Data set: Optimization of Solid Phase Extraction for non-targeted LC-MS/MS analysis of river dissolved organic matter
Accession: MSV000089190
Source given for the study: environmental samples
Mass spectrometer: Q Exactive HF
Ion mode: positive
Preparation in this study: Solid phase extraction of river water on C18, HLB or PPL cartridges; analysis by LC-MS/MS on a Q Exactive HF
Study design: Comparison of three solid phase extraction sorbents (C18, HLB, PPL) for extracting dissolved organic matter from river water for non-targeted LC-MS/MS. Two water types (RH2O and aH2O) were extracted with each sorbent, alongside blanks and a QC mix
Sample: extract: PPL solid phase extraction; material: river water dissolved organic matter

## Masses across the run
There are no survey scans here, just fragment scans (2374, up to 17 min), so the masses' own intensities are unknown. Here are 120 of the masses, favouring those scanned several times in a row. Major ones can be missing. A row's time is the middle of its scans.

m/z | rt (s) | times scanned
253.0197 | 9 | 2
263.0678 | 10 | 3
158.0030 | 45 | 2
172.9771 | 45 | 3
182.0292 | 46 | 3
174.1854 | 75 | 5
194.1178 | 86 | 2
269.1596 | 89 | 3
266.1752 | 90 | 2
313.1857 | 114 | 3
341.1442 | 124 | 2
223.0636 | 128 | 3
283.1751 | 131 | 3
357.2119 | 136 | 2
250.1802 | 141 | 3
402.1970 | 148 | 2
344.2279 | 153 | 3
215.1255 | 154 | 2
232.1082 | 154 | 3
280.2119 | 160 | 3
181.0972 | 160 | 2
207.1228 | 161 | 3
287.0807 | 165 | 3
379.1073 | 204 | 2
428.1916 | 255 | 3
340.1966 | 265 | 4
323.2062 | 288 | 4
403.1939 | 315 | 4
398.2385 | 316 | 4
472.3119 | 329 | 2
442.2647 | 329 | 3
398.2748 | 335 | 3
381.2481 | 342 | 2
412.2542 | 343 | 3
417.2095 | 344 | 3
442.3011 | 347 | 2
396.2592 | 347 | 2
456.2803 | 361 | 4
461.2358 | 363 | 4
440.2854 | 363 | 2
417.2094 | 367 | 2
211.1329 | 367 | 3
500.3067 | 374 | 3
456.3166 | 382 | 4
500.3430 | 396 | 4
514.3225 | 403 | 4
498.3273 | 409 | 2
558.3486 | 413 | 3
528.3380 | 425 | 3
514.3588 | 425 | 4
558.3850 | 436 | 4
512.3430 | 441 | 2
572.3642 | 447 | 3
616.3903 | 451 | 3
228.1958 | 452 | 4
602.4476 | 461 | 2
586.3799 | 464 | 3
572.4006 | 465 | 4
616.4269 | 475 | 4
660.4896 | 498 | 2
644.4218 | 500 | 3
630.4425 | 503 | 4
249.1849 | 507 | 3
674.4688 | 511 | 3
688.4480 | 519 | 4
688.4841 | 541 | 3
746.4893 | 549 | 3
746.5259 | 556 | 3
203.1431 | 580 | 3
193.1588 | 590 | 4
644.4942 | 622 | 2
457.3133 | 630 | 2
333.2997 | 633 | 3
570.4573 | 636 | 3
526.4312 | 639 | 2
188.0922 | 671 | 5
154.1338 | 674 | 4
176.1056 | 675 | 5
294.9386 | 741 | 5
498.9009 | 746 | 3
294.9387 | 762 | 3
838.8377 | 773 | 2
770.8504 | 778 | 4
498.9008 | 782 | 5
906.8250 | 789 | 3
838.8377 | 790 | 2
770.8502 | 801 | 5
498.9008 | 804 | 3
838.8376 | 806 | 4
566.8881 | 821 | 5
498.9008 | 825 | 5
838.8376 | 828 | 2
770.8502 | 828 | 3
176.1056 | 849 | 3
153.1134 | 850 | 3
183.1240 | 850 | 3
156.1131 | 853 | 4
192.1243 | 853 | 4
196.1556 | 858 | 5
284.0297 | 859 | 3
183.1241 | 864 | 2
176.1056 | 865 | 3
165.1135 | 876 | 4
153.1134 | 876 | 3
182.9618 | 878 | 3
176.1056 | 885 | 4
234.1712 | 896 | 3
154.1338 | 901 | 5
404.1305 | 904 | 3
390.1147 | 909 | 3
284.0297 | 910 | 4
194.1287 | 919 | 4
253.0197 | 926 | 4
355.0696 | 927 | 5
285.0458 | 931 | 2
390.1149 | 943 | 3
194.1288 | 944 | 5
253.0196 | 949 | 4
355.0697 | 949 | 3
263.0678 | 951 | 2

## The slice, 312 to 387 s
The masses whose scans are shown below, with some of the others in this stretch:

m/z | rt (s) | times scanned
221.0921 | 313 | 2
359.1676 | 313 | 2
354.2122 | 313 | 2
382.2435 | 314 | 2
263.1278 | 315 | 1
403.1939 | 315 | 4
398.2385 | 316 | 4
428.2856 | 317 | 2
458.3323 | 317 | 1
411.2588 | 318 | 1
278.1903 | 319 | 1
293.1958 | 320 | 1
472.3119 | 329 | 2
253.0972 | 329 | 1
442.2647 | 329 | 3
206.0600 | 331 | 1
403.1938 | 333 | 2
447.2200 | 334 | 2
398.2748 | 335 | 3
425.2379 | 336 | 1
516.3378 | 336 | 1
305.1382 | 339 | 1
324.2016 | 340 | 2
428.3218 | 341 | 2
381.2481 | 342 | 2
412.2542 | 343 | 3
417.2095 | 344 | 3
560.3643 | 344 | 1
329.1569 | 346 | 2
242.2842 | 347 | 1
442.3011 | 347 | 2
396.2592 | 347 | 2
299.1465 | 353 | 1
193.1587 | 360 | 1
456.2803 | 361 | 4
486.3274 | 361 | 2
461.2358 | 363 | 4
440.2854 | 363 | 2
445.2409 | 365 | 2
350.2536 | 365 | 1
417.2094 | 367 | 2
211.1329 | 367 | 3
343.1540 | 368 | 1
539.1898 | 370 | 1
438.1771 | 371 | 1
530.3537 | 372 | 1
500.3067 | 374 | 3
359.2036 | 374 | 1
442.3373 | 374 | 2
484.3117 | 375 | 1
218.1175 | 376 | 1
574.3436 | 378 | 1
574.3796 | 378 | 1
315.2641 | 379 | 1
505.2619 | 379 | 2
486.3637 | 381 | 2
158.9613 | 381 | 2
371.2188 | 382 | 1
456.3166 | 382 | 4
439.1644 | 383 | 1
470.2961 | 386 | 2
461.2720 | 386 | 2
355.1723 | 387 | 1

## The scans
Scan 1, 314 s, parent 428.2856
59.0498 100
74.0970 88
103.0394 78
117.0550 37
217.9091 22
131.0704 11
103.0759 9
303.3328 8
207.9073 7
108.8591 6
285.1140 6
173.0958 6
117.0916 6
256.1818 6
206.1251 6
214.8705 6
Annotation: Best ion formula, uncertain: C19H42NO9+. Estimated probability 0.89.
Peaks:
  59.0498 C3H7O+
  103.0394 C4H7O3+
  103.0759 C5H11O2+
  117.0550 C5H9O3+
  117.0916 C6H13O2+
  131.0704 C6H11O3+
  173.0958 C12H13O+

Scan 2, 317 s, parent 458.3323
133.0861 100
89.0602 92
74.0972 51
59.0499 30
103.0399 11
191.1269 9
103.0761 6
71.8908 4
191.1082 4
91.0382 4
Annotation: Ion formula C21H48NO9+; adduct and structure open. Estimated probability 0.97. Likely class: Organooxygen compounds.
Peaks:
  59.0499 C3H7O+
  89.0602 C4H9O2+
  103.0399 C4H7O3+
  103.0761 C5H11O2+
  133.0861 C6H13O3+

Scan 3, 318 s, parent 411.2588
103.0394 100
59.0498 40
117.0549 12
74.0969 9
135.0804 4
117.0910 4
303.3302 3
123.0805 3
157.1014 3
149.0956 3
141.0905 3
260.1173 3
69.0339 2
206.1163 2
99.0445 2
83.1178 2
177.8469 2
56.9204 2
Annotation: Ion formula C19H39O9+; adduct and structure open. This ion alone may not settle the call. Estimated probability 0.91.
Peaks:
  59.0498 C3H7O+
  103.0394 C4H7O3+
  117.0549 C5H9O3+
  135.0804 C9H11O+

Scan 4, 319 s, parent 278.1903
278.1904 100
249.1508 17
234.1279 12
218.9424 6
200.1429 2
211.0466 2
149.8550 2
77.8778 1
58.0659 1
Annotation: Ion formula C20H24N+; adduct and structure open. Estimated probability 1.00.
Peaks:
  58.0659 C3H8N+
  200.1429 C14H18N+ (C6H6 lost)
  234.1279 C17H16N+ (C3H8 lost)
  249.1508 C18H19N+•
  278.1904 C20H24N+ (precursor)

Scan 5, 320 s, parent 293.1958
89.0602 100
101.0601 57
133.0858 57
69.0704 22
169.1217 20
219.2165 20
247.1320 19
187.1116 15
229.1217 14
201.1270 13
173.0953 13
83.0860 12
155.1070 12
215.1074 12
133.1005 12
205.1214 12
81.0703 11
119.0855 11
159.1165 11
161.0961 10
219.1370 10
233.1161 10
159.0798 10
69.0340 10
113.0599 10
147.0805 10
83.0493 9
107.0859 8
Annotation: Likely formula C14H28O6 ([M+H]+, ion C14H29O6+). Estimated probability 0.96.
Peaks:
  69.0340 C4H5O+
  69.0704 C5H9+
  81.0703 C6H9+
  83.0493 C5H7O+
  83.0860 C6H11+
  89.0602 C4H9O2+
  101.0601 C5H9O2+
  107.0859 C8H11+
  113.0599 C6H9O2+
  119.0855 C9H11+
  133.0858 C6H13O3+
  133.1005 C10H13+
  147.0805 C10H11O+
  155.1070 C9H15O2+
  159.0798 C11H11O+
  159.1165 C12H15+
  161.0961 C11H13O+

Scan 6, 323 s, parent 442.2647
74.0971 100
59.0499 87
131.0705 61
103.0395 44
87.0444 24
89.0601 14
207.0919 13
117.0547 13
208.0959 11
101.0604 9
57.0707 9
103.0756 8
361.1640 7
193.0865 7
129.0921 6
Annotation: Ion formula C19H40NO10+; adduct and structure open. Estimated probability 0.95. Likely class: Carboxylic acids and derivatives.
Peaks:
  57.0707 C4H9+
  59.0499 C3H7O+
  87.0444 C4H7O2+
  89.0601 C4H9O2+
  101.0604 C5H9O2+
  103.0395 C4H7O3+
  103.0756 C5H11O2+
  117.0547 C5H9O3+
  129.0921 C7H13O2+
  131.0705 C6H11O3+
  193.0865 C11H13O3+

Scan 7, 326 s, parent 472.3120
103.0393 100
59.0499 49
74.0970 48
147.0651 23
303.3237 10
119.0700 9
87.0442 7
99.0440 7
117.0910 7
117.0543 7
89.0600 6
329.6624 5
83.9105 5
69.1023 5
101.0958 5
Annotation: Ion formula C21H46NO10+; adduct and structure open. Estimated probability 0.99.
Peaks:
  59.0499 C3H7O+
  87.0442 C4H7O2+
  89.0600 C4H9O2+
  99.0440 C5H7O2+
  101.0958 C6H13O+
  103.0393 C4H7O3+
  117.0543 C5H9O3+
  117.0910 C6H13O2+
  119.0700 C5H11O3+
  147.0651 C6H11O4+

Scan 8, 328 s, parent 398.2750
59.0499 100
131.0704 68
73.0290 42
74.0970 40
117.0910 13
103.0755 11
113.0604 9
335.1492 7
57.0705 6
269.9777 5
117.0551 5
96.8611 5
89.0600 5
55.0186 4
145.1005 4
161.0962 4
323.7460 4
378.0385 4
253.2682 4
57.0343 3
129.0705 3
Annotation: Ion formula C18H40NO8+; adduct and structure open. Estimated probability 0.98.
Peaks:
  55.0186 C3H3O+
  57.0705 C4H9+
  59.0499 C3H7O+
  73.0290 C3H5O2+
  89.0600 C4H9O2+
  103.0755 C5H11O2+
  113.0604 C6H9O2+
  117.0551 C5H9O3+
  117.0910 C6H13O2+
  131.0704 C6H11O3+
  145.1005 C11H13+
  161.0962 C11H13O+

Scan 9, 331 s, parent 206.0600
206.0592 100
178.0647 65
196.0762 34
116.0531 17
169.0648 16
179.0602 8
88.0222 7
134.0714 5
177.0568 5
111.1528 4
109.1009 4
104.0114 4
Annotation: Ion formula C14H8NO+; adduct and structure open.

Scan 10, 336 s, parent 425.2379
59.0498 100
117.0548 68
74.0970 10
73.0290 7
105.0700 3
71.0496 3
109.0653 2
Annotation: Best ion formula, uncertain: C19H37O10+. This ion alone may not settle the call. Estimated probability 0.88.
Peaks:
  59.0498 C3H7O+
  73.0290 C3H5O2+
  117.0548 C5H9O3+

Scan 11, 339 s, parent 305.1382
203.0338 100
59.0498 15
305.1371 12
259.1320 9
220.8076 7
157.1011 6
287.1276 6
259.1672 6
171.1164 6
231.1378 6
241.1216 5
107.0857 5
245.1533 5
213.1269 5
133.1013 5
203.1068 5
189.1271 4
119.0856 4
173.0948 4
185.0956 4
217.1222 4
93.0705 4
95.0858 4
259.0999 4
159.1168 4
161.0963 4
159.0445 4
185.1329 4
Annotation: Likely formula C17H20O5 ([M+H]+, ion C17H21O5+). Estimated probability 0.86.
Peaks:
  59.0498 C3H7O+
  93.0705 C7H9+
  95.0858 C7H11+
  107.0857 C8H11+
  119.0856 C9H11+
  133.1013 C10H13+
  157.1011 C12H13+
  159.1168 C12H15+
  161.0963 C11H13O+
  171.1164 C13H15+
  185.0956 C13H13O+
  189.1271 C13H17O+
  203.0338 C11H7O4+
  203.1068 C13H15O2+
  213.1269 C15H17O+ (C2H4O4 lost)
  217.1222 C14H17O2+ (C3H4O3 lost)
  231.1378 C15H19O2+ (C2H2O3 lost)
  287.1276 C17H19O4+ (H2O lost)
  305.1371 C17H21O5+ (precursor)

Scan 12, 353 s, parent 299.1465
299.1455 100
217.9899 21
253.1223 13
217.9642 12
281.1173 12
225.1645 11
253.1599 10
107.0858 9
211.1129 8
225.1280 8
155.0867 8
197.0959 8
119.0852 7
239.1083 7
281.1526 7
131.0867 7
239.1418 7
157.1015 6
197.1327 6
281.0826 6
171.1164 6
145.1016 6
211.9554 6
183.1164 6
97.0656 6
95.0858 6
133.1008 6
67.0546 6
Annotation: Low-mass fragments fit 157.1015 C12H13+, 145.1016 C11H13+, 107.0858 C8H11+, 95.0858 C7H11+, 67.0546 C5H7+.

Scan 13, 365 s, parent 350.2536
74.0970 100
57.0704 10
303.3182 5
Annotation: Best ion formula, uncertain: C17H36NO6+. Estimated probability 0.86.
Peaks:
  57.0704 C4H9+
  74.0970 C4H12N+

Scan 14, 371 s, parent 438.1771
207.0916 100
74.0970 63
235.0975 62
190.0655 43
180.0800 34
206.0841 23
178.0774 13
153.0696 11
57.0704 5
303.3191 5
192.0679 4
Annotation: Best ion formula, uncertain: C22H24N5O5+. Estimated probability 0.57.
Peaks:
  57.0704 C4H9+
  74.0970 C4H12N+
  153.0696 C12H9+
  178.0774 C14H10+•
  190.0655 C14H8N+
  206.0841 C14H10N2+•
  207.0916 C14H11N2+
  235.0975 C14H11N4+

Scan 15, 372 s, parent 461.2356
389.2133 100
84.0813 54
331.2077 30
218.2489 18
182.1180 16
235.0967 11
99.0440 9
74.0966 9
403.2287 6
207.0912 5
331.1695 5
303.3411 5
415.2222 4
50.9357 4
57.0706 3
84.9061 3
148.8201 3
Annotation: Low-mass fragments fit 99.0440 C5H7O2+, 84.0813 C5H10N+, 74.0966 C4H12N+.

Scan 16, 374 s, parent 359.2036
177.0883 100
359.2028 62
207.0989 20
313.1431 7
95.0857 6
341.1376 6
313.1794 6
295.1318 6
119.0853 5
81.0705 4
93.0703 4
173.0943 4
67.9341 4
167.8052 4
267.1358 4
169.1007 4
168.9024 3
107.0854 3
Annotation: [M+H-H2O]+ of C14H28N6O6; a weak lead is COCN(CO)c1nc(N(COC)COC)nc(N(COC)COC)n1 or something close to it. Estimated probability 0.51.
Chance of each structure for C14H28N6O6 [M+H-H2O]+:
  COCN(CO)c1nc(N(COC)COC)nc(N(COC)COC)n1 (13%)
  none of these (87%)
Peaks:
  81.0705 C6H9+
  93.0703 C7H9+
  95.0857 C7H11+
  119.0853 C9H11+
  177.0883 C7H9N6+
  359.2028 C14H27N6O5+ (precursor)

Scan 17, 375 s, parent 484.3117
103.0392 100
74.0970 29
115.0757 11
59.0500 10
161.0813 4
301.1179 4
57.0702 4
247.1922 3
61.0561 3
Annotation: Formula candidates: C22H46NO10+ 0.82. Assuming C22H46NO10+: fragment formulas: 115.0757 C6H11O2+, 103.0392 C4H7O3+, 59.0500 C3H7O+.

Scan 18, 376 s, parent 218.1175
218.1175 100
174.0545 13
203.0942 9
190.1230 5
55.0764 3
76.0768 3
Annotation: Likely formula C13H15NO2 ([M+H]+, ion C13H16NO2+). Estimated probability 0.86.
Chance of each structure for C13H15NO2 [M+H]+:
  6-methoxy-2-propylquinolin-3-ol, CCCc1nc2ccc(OC)cc2cc1O (28%)
  7-(diethylamino)-1-benzopyran-2-one, CCN(CC)c1ccc2ccc(=O)oc2c1 (7%)
  none of these (65%)
Peaks:
  174.0545 C10H8NO2+ (C3H8 lost)
  190.1230 C12H16NO+ (CO lost)
  203.0942 C12H13NO2+•
  218.1175 C13H16NO2+ (precursor)

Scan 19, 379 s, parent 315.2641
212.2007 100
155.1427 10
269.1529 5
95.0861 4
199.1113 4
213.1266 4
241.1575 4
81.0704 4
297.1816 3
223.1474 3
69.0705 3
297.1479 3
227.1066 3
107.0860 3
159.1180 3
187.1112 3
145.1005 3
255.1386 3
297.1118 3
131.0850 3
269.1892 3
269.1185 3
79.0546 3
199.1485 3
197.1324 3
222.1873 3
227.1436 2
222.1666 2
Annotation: [M+H]+ of C17H34N2O3; best candidate, uncertain: 2-[3-(decanoylamino)propyl-dimethylazaniumyl]acetate, CCCCCCCCCC(=O)NCCC[N+](C)(C)CC(=O)[O-]. Estimated probability 0.68.
Chance of each structure for C17H34N2O3 [M+H]+:
  2-[3-(decanoylamino)propyl-dimethylazaniumyl]acetate, CCCCCCCCCC(=O)NCCC[N+](C)(C)CC(=O)[O-] (68%)
  none of these (32%)
Peaks:
  95.0861 C7H11+
  155.1427 C10H19O+
  212.2007 C13H26NO+

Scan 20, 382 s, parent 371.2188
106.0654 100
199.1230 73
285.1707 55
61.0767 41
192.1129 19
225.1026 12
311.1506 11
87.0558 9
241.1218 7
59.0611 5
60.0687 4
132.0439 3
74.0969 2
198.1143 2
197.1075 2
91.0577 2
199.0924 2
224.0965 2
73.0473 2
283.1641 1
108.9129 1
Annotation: [M+H]+ of C19H26N6O2; best candidate, uncertain: CN(C)NC(=O)Nc1ccc(Cc2ccc(NC(=O)NN(C)C)cc2)cc1. Estimated probability 0.54. Likely class: Benzene and substituted derivatives.
Chance of each structure for C19H26N6O2 [M+H]+:
  CN(C)NC(=O)Nc1ccc(Cc2ccc(NC(=O)NN(C)C)cc2)cc1 (54%)
  CN(C)NC(=O)Nc1ccccc1Cc1ccccc1NC(=O)NN(C)C (5%)
  none of these (41%)
Peaks:
  59.0611 C2H7N2+
  61.0767 C2H9N2+
  87.0558 C3H7N2O+
  106.0654 C7H8N+
  192.1129 C10H14N3O+
  199.1230 C13H15N2+
  225.1026 C14H13N2O+
  285.1707 C16H21N4O+ (C3H6N2O lost)
  311.1506 C17H19N4O2+ (C2H8N2 lost)

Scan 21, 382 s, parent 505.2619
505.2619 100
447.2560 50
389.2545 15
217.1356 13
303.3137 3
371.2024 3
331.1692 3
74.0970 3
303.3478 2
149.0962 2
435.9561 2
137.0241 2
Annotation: Likely formula C22H42O11 ([M+Na]+, ion C22H42NaO11+). A better scan would help confirm this. Estimated probability 0.91.
Chance of each structure for C22H42O11 [M+Na]+:
  C=CCOCCOCCOCCOCCOCCOCCOCCOCCOCCC(=O)O (38%)
  CCCCCC(=O)OCCOCCOCCOCCOCCOCCOCCOCC(=O)O (15%)
  O=C(O)CCOCCOCCOCCOCCOCCOCCOCCOC1CCCCO1 (7%)
  none of these (40%)
Peaks:
  149.0962 C10H13O+
  389.2545 C20H37O7+
  447.2560 C20H40NaO9+ (C2H2O2 lost)
  505.2619 C22H42NaO11+ (precursor)

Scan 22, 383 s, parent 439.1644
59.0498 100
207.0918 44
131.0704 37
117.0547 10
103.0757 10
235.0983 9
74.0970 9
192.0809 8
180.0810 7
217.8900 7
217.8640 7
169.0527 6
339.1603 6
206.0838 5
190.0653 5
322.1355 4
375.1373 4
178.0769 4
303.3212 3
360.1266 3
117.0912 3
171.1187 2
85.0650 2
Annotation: Likely formula C22H23ClN6O2 ([M+H]+, ion C22H24ClN6O2+). Estimated probability 0.73.
Chance of each structure for C22H23ClN6O2 [M+H]+:
  CCCC(O)c1nc(Cl)c(CO)n1Cc1ccc(-c2ccccc2-c2nn[nH]n2)cc1 (7%)
  CCC(O)Cc1nc(Cl)c(CO)n1Cc1ccc(-c2ccccc2-c2nn[nH]n2)cc1 (3%)
  none of these (90%)
Peaks:
  59.0498 C3H7O+
  74.0970 C4H12N+
  103.0757 C5H11O2+
  169.0527 C8H10ClN2+
  180.0810 C13H10N+
  190.0653 C14H8N+
  192.0809 C14H10N+
  207.0918 C14H11N2+
  235.0983 C14H11N4+
  339.1603 C22H19N4+

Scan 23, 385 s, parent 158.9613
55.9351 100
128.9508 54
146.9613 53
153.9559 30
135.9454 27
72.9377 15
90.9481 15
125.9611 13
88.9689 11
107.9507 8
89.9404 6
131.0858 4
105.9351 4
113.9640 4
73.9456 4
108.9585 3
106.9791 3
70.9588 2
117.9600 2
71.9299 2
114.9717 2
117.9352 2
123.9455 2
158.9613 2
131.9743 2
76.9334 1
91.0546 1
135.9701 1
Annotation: Likely salt cluster ion. Estimated probability 0.80.

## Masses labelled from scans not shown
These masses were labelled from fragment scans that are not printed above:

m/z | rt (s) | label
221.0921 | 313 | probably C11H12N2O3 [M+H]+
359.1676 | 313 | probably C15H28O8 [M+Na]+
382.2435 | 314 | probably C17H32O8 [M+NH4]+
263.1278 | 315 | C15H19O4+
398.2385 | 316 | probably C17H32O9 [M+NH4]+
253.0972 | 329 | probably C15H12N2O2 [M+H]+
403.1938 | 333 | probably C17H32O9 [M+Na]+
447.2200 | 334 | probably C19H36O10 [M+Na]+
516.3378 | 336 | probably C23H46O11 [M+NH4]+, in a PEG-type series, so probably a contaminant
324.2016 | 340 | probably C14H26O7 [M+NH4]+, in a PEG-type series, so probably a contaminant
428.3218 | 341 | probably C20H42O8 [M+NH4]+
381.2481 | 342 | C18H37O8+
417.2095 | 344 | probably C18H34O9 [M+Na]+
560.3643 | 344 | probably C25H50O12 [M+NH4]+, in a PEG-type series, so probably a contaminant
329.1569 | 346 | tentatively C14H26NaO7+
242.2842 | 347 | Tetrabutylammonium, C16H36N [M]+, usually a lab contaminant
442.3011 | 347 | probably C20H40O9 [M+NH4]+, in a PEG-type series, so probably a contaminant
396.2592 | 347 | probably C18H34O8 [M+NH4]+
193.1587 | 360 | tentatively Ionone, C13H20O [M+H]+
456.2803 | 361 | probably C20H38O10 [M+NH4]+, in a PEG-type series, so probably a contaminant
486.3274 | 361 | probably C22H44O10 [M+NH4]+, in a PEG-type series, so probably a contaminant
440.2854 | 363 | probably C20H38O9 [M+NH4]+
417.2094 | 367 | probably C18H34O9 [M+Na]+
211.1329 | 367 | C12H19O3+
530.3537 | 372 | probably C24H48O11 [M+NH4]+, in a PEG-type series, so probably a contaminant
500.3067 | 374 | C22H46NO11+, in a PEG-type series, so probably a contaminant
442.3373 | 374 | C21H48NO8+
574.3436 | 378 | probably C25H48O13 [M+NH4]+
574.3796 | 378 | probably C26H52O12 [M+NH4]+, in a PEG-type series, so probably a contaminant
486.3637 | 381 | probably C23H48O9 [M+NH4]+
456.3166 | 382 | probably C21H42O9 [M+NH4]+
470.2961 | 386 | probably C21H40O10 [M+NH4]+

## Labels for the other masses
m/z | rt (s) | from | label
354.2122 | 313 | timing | probably [M+NH4]+ of the molecule that gives 359.1676 (C15H28O8)
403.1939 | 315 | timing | probably [M+Na]+ of the molecule that gives 398.2385 (C17H32O9)
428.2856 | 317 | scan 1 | tentatively C19H42NO9+, in a PEG-type series, so probably a contaminant
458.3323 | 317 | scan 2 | C21H48NO9+
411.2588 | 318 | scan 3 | probably C19H39O9+
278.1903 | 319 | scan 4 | C20H24N+
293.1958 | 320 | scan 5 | probably C14H28O6 [M+H]+
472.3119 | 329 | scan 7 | C21H46NO10+, in a PEG-type series, so probably a contaminant
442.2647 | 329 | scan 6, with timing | probably [M+NH4]+ of the molecule that gives 447.2200 (C19H36O10)
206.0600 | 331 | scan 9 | probably C14H8NO+
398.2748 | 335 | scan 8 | C18H40NO8+, in a PEG-type series, so probably a contaminant
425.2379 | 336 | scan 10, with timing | probably [M+H]+ of the molecule that gives 447.2200 (C19H36O10)
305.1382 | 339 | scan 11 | probably C17H20O5 [M+H]+
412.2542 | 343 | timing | probably [M+NH4]+ of the molecule that gives 417.2095 (C18H34O9)
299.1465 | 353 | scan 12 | unknown
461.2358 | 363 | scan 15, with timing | probably [M+Na]+ of the molecule that gives 456.2803 (C20H38O10), in a PEG-type series, so probably a contaminant
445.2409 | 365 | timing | probably [M+Na]+ of the molecule that gives 440.2854 (C20H38O9)
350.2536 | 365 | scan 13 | tentatively C17H36NO6+
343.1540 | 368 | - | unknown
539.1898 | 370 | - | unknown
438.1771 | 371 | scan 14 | tentatively C22H24N5O5+
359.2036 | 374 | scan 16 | tentatively COCN(CO)c1nc(N(COC)COC)nc(N(COC)COC)n1 or an isomer, C14H28N6O6 [M+H-H2O]+, usually a lab contaminant
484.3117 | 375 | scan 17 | unknown
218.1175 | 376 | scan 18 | probably C13H15NO2 [M+H]+
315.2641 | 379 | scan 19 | tentatively 2-[3-(decanoylamino)propyl-dimethylazaniumyl]acetate, C17H34N2O3 [M+H]+, usually a lab contaminant
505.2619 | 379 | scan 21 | probably C22H42O11 [M+Na]+
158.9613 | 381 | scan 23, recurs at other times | probably a salt cluster ion (perhaps background, or a peak's tail)
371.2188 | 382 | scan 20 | tentatively CN(C)NC(=O)Nc1ccc(Cc2ccc(NC(=O)NN(C)C)cc2)cc1, C19H26N6O2 [M+H]+
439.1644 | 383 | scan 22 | probably C22H23ClN6O2 [M+H]+
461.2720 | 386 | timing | probably [M+Na]+ of the molecule that gives 456.3166 (C21H42O9)
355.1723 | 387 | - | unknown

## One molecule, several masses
- At 313 s, 2 masses probably come from one molecule, C15H28O8: 359.1676 [M+Na]+ and 354.2122 [M+NH4]+.
- At 316 s, 2 masses probably come from one molecule, C17H32O9: 398.2385 [M+NH4]+ and 403.1939 [M+Na]+.
- At 334 s, 3 masses probably come from one molecule, C19H36O10: 447.2200 [M+Na]+, 425.2379 [M+H]+ and 442.2647 [M+NH4]+.
- At 344 s, 2 masses probably come from one molecule, C18H34O9: 417.2095 [M+Na]+ and 412.2542 [M+NH4]+.
- At 361 s, 2 masses probably come from one molecule, C20H38O10, in a PEG-type series, so probably a contaminant: 456.2803 [M+NH4]+ and 461.2358 [M+Na]+.
- At 363 s, 2 masses probably come from one molecule, C20H38O9: 440.2854 [M+NH4]+ and 445.2409 [M+Na]+.
- At 382 s, 2 masses probably come from one molecule, C21H42O9: 456.3166 [M+NH4]+ and 461.2720 [M+Na]+.